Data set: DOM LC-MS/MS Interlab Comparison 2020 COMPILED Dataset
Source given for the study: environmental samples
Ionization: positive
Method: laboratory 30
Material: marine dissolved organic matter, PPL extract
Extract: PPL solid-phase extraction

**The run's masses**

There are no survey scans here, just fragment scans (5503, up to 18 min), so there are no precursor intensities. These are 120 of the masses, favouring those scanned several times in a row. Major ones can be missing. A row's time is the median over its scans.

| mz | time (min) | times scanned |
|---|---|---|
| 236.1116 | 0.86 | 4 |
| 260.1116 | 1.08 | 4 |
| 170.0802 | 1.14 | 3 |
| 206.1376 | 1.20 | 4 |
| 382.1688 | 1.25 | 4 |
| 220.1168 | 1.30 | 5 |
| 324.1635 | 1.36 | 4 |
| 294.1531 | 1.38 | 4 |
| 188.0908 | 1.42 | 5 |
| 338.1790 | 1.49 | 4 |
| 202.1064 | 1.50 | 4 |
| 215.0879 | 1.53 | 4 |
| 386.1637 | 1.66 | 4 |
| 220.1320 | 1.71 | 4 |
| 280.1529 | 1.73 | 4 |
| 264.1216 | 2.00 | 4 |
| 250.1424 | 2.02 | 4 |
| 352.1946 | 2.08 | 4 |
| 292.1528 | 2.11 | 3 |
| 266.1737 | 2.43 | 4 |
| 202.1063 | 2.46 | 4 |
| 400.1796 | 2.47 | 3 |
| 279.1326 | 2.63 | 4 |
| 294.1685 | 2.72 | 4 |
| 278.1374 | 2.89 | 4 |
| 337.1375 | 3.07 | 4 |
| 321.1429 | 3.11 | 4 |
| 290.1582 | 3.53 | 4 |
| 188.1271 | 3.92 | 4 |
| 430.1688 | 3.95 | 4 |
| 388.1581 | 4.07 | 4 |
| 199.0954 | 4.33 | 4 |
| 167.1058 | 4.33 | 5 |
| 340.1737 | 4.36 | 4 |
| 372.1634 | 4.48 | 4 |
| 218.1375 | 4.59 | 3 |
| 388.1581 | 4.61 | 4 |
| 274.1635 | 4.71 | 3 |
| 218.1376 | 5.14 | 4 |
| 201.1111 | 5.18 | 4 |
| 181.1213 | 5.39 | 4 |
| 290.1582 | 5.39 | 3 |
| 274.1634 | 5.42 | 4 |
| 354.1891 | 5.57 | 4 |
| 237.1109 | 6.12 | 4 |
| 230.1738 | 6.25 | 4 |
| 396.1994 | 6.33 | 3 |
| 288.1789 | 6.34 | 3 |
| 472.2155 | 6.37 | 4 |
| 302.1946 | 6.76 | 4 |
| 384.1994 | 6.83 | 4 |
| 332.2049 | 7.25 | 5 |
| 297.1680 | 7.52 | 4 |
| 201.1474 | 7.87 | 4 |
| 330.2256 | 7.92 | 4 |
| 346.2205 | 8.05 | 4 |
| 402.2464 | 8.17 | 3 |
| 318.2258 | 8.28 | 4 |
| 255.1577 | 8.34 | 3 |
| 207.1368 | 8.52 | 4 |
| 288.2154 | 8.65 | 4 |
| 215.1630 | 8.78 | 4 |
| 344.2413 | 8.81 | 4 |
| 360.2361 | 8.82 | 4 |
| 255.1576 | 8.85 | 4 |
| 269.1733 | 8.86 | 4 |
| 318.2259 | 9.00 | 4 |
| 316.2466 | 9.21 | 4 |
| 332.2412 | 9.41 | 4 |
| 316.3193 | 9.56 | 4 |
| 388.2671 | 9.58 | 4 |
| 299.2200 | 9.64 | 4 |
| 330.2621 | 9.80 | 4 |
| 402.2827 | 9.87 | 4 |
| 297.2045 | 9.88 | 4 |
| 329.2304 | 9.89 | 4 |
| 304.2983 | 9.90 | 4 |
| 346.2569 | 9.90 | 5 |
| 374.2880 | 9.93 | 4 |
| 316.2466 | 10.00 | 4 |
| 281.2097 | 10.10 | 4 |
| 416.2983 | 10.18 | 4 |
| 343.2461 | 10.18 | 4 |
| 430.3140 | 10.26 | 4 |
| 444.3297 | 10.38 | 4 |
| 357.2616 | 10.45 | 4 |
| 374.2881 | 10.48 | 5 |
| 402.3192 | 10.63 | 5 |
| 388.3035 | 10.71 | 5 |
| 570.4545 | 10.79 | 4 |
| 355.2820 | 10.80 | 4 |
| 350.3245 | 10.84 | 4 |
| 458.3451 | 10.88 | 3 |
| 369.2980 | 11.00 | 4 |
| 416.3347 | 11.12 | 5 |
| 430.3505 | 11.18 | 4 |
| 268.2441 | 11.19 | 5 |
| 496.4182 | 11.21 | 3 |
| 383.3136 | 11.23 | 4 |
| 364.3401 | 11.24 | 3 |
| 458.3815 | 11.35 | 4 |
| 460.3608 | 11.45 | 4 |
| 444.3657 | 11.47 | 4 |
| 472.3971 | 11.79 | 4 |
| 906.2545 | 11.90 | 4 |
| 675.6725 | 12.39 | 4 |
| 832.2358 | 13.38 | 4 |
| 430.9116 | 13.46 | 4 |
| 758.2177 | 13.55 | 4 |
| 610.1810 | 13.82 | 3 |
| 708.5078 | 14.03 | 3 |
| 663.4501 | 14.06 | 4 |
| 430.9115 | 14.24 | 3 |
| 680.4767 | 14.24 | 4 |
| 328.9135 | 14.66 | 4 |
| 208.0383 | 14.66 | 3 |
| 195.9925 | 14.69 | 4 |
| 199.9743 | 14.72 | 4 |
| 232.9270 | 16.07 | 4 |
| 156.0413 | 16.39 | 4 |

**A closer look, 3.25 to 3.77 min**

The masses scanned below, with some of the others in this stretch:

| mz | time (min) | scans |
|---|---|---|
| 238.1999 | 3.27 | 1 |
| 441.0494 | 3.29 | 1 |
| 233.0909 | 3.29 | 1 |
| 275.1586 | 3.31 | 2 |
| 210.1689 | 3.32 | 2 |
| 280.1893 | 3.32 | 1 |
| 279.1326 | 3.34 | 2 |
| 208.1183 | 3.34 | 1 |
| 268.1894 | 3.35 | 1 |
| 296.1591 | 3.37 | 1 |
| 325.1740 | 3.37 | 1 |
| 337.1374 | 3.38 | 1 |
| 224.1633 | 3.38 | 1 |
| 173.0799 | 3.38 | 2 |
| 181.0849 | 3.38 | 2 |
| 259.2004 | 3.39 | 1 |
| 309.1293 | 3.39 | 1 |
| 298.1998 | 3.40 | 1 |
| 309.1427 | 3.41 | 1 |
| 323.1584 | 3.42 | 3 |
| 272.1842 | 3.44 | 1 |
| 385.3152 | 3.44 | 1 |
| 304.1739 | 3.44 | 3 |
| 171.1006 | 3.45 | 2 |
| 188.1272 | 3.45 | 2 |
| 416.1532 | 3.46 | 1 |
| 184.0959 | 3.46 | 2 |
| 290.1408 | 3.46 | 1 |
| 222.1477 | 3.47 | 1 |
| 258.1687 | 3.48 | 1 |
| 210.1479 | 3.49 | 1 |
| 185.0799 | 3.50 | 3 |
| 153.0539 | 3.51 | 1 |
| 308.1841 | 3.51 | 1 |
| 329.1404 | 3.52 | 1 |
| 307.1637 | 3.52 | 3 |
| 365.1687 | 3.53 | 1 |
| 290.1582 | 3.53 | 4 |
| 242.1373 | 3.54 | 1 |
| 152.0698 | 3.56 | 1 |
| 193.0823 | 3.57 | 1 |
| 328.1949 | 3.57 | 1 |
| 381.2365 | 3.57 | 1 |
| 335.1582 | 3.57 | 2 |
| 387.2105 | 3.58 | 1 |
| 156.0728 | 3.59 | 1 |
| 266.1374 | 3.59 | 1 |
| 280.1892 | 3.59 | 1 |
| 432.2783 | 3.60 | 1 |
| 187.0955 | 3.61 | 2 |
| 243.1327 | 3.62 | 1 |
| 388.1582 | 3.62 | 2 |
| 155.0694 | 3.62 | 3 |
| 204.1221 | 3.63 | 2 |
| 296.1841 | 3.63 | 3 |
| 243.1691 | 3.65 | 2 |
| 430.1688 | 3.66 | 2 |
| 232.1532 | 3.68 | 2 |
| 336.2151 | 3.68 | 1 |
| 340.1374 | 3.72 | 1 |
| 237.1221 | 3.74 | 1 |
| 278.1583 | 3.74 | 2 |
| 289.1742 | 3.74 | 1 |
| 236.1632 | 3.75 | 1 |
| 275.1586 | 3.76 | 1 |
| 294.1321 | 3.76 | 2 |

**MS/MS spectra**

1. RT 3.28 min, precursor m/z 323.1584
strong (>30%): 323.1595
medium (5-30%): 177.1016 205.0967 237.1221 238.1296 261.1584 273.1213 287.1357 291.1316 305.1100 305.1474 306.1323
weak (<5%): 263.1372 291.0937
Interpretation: Composition C16H23N2O5+; not identified further. Confidence 0.97.
Peak formulas, by exact mass:
- 177.1016: C10H13N2O+ (C6H10O4 lost)
- 205.0967: C11H13N2O2+ (C5H10O3 lost)
- 237.1221: C12H17N2O3+ (C4H6O2 lost)
- 238.1296: C12H18N2O3+•
- 261.1584: C15H21N2O2+ (CH2O3 lost)
- 263.1372: C14H19N2O3+ (C2H4O2 lost)
- 273.1213: C15H17N2O3+
- 291.1316: C15H19N2O4+ (CH4O lost)
- 305.1474: C16H21N2O4+ (H2O lost)
- 306.1323: C16H20NO5+ (NH3 lost)
- 323.1595: precursor

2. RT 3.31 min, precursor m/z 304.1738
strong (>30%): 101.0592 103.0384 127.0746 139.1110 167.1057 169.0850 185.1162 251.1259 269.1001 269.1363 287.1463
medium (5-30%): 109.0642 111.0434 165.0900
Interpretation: Composition C14H26NO6+; not identified further. Confidence 1.00.
Peak formulas, by exact mass:
- 101.0592: C5H9O2+
- 103.0384: C4H7O3+
- 109.0642: C7H9O+ (C7H17NO5 lost)
- 111.0434: C6H7O2+ (C8H19NO4 lost)
- 127.0746: C7H11O2+ (C7H15NO4 lost)
- 139.1110: C9H15O+ (C5H11NO5 lost)
- 165.0900: C10H13O2+
- 167.1057: C10H15O2+ (C4H11NO4 lost)
- 169.0850: C9H13O3+ (C5H13NO3 lost)
- 185.1162: C10H17O3+ (C4H9NO3 lost)
- 251.1259: C14H19O4+ (2 H2O + NH3 lost)
- 269.1363: C14H21O5+ (H2O + NH3 lost)

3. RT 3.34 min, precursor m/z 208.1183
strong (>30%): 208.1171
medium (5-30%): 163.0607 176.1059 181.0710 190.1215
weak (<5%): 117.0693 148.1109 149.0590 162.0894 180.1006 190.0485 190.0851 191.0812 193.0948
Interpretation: Ion formula probably C9H14N5O+. The call may need more than this one scan.

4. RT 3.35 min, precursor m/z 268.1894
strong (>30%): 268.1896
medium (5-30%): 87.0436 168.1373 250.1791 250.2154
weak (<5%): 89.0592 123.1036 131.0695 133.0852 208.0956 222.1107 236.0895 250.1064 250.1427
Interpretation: Likely formula C15H25NO3 ([M+H]+, ion C15H26NO3+). Confidence 0.85.
Peak formulas, by exact mass:
- 87.0436: C4H7O2+ (C11H19NO lost)
- 131.0695: C6H11O3+ (C9H15N lost)
- 168.1373: C10H18NO+ (C5H8O2 lost)
- 250.1791: C15H24NO2+ (H2O lost)
- 268.1896: precursor

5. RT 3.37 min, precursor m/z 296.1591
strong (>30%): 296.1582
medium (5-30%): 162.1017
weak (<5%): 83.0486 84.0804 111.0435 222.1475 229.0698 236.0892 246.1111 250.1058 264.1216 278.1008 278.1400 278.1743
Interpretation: Ion formula probably C14H22N3O4+. This ion alone may not settle the call. Confidence 0.71.
Peak formulas, by exact mass:
- 83.0486: C5H7O+
- 84.0804: C5H10N+
- 111.0435: C6H7O2+ (C8H15N3O2 lost)
- 162.1017: C9H12N3+ (C5H10O4 lost)
- 222.1475: C13H20NO2+ (CH2N2O2 lost)
- 250.1058: C13H16NO4+ (CH6N2 lost)
- 296.1582: precursor

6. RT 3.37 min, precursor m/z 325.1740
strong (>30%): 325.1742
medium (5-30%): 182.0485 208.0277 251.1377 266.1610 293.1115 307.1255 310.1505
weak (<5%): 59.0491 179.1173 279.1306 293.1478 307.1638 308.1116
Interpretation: Ion formula probably C16H25N2O5+. Confidence 0.69.
Peak formulas, by exact mass:
- 59.0491: C3H7O+
- 179.1173: C10H15N2O+ (C6H10O4 lost)
- 251.1377: C13H19N2O3+ (C3H6O2 lost)
- 266.1610: C14H22N2O3+•
- 293.1478: C15H21N2O4+ (CH4O lost)
- 307.1638: C16H23N2O4+ (H2O lost)
- 310.1505: C15H22N2O5+•
- 325.1742: precursor

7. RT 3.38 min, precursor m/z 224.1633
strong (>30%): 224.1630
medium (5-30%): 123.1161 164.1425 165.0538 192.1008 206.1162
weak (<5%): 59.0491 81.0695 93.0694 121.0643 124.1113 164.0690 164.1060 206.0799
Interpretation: Ion formula probably C13H22NO2+.

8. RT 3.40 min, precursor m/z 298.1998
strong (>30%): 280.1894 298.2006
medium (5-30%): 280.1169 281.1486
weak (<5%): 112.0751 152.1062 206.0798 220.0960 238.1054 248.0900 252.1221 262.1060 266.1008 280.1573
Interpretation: Likely formula C16H27NO4 ([M+H]+, ion C16H28NO4+). Confidence 0.86.
Peak formulas, by exact mass:
- 112.0751: C6H10NO+ (C10H18O3 lost)
- 152.1062: C9H14NO+ (C7H14O3 lost)
- 280.1894: C16H26NO3+ (H2O lost)
- 298.2006: precursor

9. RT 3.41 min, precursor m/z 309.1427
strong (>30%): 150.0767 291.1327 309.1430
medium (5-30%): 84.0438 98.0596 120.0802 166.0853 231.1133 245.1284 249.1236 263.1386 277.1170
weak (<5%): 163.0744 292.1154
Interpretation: Ion formula probably C15H21N2O5+.

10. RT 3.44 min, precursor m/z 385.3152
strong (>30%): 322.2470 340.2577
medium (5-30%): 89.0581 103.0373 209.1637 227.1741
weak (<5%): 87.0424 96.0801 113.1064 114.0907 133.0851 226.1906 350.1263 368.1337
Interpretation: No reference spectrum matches. Formula candidates: C20H41N4O3+ 0.38. Precursor loses C2H7N to 340.2577.

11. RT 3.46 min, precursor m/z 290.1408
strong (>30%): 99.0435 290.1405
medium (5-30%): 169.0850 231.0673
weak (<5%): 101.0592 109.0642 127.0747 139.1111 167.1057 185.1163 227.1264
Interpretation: Ion formula probably C13H24NO4S+. Confidence 0.60.
Peak formulas, by exact mass:
- 99.0435: C5H7O2+ (C8H17NO2S lost)
- 127.0747: C7H11O2+ (C6H13NO2S lost)
- 169.0850: C9H13O3+ (C4H11NOS lost)
- 231.0673: C10H15O4S+ (C3H9N lost)
- 290.1405: precursor

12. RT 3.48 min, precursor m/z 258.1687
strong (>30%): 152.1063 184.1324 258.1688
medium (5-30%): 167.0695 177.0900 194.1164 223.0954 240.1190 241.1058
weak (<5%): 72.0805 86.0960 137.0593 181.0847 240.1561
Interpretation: Ion formula probably C13H24NO4+. Confidence 0.80.
Peak formulas, by exact mass:
- 72.0805: C4H10N+ (C9H14O4 lost)
- 86.0960: C5H12N+ (C8H12O4 lost)
- 137.0593: C8H9O2+
- 152.1063: C9H14NO+ (C4H10O3 lost)
- 177.0900: C11H13O2+
- 181.0847: C10H13O3+
- 184.1324: C10H18NO2+ (C3H6O2 lost)
- 194.1164: C11H16NO2+
- 258.1688: precursor

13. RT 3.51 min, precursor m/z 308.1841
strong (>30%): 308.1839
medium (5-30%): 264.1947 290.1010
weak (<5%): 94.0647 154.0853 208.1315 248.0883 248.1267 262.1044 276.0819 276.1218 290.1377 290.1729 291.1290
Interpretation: Ion formula probably C17H26NO4+. Confidence 0.52.
Peak formulas, by exact mass:
- 94.0647: C6H8N+
- 154.0853: C8H12NO2+ (C9H14O2 lost)
- 208.1315: C12H18NO2+ (C5H8O2 lost)
- 248.1267: C14H18NO3+ (C3H8O lost)
- 264.1947: C16H26NO2+ (CO2 lost)
- 290.1729: C17H24NO3+ (H2O lost)
- 308.1839: precursor

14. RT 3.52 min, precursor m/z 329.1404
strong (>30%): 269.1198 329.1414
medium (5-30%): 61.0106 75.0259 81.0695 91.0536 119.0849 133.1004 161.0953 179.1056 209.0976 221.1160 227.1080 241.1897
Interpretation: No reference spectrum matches. No formula scored well. Precursor loses C2H4O2 to 269.1198. Small ions: 133.1004 C10H13+, 119.0849 C9H11+, 91.0536 C7H7+, 81.0695 C6H9+. Possible markers: 91.0536 (benzyl or tropylium).

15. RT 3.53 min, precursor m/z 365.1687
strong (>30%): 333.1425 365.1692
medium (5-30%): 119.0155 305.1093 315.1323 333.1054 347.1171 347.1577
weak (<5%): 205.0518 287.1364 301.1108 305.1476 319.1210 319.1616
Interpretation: Composition C18H25N2O6+; not identified further. This scan alone may not settle the call.

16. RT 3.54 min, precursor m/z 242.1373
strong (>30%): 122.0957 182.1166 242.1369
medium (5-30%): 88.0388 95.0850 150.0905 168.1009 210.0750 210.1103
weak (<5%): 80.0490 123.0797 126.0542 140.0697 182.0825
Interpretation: [M+H]+ of C12H19NO4; best candidate, uncertain: C=C(C)C1CNC(C(=O)OC)C1CC(=O)OC. Confidence 0.51. Class: Carboxylic acids and derivatives.
Chance of each structure for C12H19NO4 [M+H]+:
- C=C(C)C1CNC(C(=O)OC)C1CC(=O)OC (0.51)
- something else (0.49)
Peak formulas, by exact mass:
- 80.0490: C5H6N+ (C7H14O4 lost)
- 88.0388: C3H6NO2+ (C9H14O2 lost)
- 95.0850: C7H11+ (C5H9NO4 lost)
- 122.0957: C8H12N+ (C4H8O4 lost)
- 123.0797: C8H11O+ (C4H9NO3 lost)
- 126.0542: C6H8NO2+ (C6H12O2 lost)
- 150.0905: C9H12NO+ (C3H8O3 lost)
- 168.1009: C9H14NO2+ (C3H6O2 lost)
- 182.1166: C10H16NO2+ (C2H4O2 lost)
- 210.1103: C11H16NO3+ (CH4O lost)
- 242.1369: precursor

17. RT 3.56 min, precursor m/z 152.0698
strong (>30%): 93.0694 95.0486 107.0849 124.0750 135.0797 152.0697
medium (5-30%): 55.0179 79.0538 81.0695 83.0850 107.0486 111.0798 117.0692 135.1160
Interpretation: Composition C8H10NO2+; not identified further.

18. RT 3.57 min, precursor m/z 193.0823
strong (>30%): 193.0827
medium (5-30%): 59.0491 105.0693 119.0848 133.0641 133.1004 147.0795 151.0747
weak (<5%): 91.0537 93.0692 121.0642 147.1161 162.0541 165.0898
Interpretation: Ion formula probably C9H14NaO3+. Confidence 0.53.
Peak formulas, by exact mass:
- 59.0491: C3H7O+ (C6H7NaO2 lost)
- 91.0537: C7H7+
- 93.0692: C7H9+ (C2H5NaO3 lost)
- 105.0693: C8H9+
- 119.0848: C9H11+
- 121.0642: C8H9O+
- 133.0641: C9H9O+
- 151.0747: C9H11O2+
- 193.0827: precursor

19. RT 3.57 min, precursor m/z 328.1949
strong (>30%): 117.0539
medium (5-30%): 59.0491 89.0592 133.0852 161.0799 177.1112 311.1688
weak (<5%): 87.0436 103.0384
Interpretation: Likely COC(=O)COCCOCCOCCOCCOCCO (C13H26O8, [M+NH4]+). Confidence 0.73. Class: Carboxylic acids and derivatives.
Chance of each structure for C13H26O8 [M+NH4]+:
- COC(=O)COCCOCCOCCOCCOCCO (0.73)
- something else (0.27)
Peak formulas, by exact mass:
- 59.0491: C3H7O+
- 89.0592: C4H9O2+ from *CCOCCO
- 117.0539: C5H9O3+
- 133.0852: C6H13O3+ from *CCOCCOCCO
- 161.0799: C7H13O4+
- 177.1112: C8H17O4+ from *CCOCCOCCOCCO
- 311.1688: C13H27O8+ (NH3 lost)

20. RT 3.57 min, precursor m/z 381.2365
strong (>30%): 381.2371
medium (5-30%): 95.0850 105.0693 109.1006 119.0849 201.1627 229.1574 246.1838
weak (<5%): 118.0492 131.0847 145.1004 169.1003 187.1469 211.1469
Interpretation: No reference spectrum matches. Formula candidates: C20H33N2O5+ 0.69. The first would be C20H32N2O5 as [M+H]+. Assuming C20H33N2O5+: assigned ions: 246.1838 C16H24NO+, 229.1574 C16H21O+, 201.1627 C15H21+, 187.1469 C14H19+, 169.1003 C13H13+, 145.1004 C11H13+, 131.0847 C10H11+, 119.0849 C9H11+, 118.0492 C4H8NO3+, 109.1006 C8H13+, 105.0693 C8H9+, 95.0850 C7H11+.

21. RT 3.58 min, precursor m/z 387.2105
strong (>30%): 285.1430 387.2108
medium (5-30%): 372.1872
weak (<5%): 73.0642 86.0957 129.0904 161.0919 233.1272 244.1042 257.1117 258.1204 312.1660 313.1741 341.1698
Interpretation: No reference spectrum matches. Formula candidates: C18H31N2O7+ 0.53. The first would be C18H30N2O7 as [M+H]+. Assuming C18H31N2O7+: peaks explained: 341.1698 C16H25N2O6+, 313.1741 C15H25N2O5+, 285.1430 C13H21N2O5+, 129.0904 C7H13O2+.

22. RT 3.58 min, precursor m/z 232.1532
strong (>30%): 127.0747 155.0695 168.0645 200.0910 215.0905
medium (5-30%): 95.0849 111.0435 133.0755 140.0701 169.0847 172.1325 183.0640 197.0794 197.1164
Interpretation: Ion formula probably C11H22NO4+. Confidence 0.84.
Peak formulas, by exact mass:
- 95.0849: C7H11+ (C4H11NO4 lost)
- 111.0435: C6H7O2+
- 127.0747: C7H11O2+ (C4H11NO2 lost)
- 155.0695: C8H11O3+
- 169.0847: C9H13O3+
- 172.1325: C9H18NO2+ (C2H4O2 lost)
- 197.1164: C11H17O3+ (H2O + NH3 lost)

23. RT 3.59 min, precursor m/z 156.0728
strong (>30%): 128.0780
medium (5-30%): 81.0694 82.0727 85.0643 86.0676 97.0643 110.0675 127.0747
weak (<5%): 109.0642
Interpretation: Composition C8H11O3+; not identified further. The selected precursor is its M+1 isotope peak.

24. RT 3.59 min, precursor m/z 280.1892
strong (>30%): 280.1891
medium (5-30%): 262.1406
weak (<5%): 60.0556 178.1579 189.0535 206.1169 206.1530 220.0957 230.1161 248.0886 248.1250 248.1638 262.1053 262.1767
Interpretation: Ion formula probably C16H26NO3+.

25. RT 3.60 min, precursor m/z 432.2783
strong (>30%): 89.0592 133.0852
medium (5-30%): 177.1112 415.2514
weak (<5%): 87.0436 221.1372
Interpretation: Likely Nonaethylene glycol, OCCOCCOCCOCCOCCOCCOCCOCCOCCO (C18H38O10, [M+NH4]+). Confidence 0.88. Class: Organooxygen compounds.
Chance of each structure for C18H38O10 [M+NH4]+:
- Nonaethylene glycol, OCCOCCOCCOCCOCCOCCOCCOCCOCCO (0.88)
- something else (0.12)
Peak formulas, by exact mass:
- 87.0436: C4H7O2+
- 89.0592: C4H9O2+ from *CCOCCO
- 133.0852: C6H13O3+ from *CCOCCOCCO
- 177.1112: C8H17O4+ from *CCOCCOCCOCCO
- 415.2514: C18H39O10+ (NH3 lost)

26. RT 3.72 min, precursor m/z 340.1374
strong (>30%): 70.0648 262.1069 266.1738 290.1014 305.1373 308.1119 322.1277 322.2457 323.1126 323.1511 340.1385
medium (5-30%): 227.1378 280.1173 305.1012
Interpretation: Composition C16H22NO7+; not identified further.

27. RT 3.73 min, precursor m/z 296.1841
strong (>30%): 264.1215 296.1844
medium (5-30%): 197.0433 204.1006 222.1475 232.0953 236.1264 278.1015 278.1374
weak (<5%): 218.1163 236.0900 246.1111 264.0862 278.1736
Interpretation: Composition C16H26NO4+; not identified further. This scan alone may not settle the call.

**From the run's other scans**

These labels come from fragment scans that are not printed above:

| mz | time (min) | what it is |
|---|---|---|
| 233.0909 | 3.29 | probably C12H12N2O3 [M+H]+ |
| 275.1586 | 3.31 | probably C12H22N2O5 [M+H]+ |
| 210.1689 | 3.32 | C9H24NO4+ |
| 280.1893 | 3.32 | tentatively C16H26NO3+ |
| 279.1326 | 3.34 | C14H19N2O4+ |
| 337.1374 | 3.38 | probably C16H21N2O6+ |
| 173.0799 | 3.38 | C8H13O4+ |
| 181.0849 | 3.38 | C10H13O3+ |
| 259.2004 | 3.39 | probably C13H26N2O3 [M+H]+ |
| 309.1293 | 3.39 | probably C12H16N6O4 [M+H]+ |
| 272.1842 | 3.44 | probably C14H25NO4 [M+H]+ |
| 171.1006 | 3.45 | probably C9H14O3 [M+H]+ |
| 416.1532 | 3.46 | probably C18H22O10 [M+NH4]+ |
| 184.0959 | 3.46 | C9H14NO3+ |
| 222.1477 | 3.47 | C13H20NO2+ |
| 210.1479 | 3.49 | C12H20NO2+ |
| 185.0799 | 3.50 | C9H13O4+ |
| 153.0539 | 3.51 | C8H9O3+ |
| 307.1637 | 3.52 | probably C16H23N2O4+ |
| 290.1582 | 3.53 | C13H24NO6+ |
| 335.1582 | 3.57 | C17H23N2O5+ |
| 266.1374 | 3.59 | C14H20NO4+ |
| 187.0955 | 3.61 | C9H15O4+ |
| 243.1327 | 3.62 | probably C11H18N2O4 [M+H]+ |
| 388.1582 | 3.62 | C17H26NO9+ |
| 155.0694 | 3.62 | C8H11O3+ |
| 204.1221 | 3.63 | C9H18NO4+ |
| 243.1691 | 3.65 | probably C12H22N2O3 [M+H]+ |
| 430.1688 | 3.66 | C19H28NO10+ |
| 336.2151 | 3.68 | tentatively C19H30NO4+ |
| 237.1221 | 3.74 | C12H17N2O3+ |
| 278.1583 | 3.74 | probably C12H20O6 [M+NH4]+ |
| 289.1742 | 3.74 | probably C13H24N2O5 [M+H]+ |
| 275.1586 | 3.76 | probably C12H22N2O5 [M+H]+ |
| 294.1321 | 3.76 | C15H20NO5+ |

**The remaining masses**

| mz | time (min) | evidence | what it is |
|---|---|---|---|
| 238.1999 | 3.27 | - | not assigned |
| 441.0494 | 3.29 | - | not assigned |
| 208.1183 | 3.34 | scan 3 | tentatively C9H14N5O+ |
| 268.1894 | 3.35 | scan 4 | probably C15H25NO3 [M+H]+ |
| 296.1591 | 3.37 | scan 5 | tentatively C14H22N3O4+ |
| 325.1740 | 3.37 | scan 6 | tentatively C16H25N2O5+ |
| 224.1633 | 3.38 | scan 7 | tentatively C13H22NO2+ |
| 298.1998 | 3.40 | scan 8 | probably C16H27NO4 [M+H]+ |
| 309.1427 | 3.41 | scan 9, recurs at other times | tentatively C15H21N2O5+ (perhaps background, or a peak's tail) |
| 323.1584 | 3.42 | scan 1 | C16H23N2O5+ |
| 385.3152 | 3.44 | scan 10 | not assigned |
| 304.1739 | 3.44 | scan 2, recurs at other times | C14H26NO6+ (perhaps background, or a peak's tail) |
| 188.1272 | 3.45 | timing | probably [M+NH4]+ of the molecule that gives 171.1006 (C9H14O3) |
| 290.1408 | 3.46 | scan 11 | tentatively C13H24NO4S+ |
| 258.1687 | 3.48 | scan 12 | tentatively C13H24NO4+ |
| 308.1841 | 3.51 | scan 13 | tentatively C17H26NO4+ |
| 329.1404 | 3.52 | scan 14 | not assigned |
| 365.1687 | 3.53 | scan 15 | probably C18H25N2O6+ |
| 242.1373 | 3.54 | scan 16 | tentatively C=C(C)C1CNC(C(=O)OC)C1CC(=O)OC, C12H19NO4 [M+H]+ |
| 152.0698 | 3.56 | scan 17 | probably C8H10NO2+ |
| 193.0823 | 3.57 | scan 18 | tentatively C9H14NaO3+ |
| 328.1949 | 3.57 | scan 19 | likely COC(=O)COCCOCCOCCOCCOCCO, C13H26O8 [M+NH4]+, usually a lab contaminant |
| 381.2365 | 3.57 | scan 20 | not assigned |
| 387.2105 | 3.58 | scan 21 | not assigned |
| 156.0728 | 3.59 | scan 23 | perhaps an isotope peak of C8H11O3+ |
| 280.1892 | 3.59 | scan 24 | tentatively C16H26NO3+ |
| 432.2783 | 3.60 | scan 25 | likely Nonaethylene glycol, C18H38O10 [M+NH4]+, usually a lab contaminant |
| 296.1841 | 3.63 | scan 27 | probably C16H26NO4+ |
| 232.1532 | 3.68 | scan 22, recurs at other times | tentatively C11H22NO4+ (perhaps background, or a peak's tail) |
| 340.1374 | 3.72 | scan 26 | probably C16H22NO7+ |
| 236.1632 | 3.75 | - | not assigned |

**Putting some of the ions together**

- At 3.45 min, 2 masses probably come from one molecule, C9H14O3: 171.1006 [M+H]+ and 188.1272 [M+NH4]+.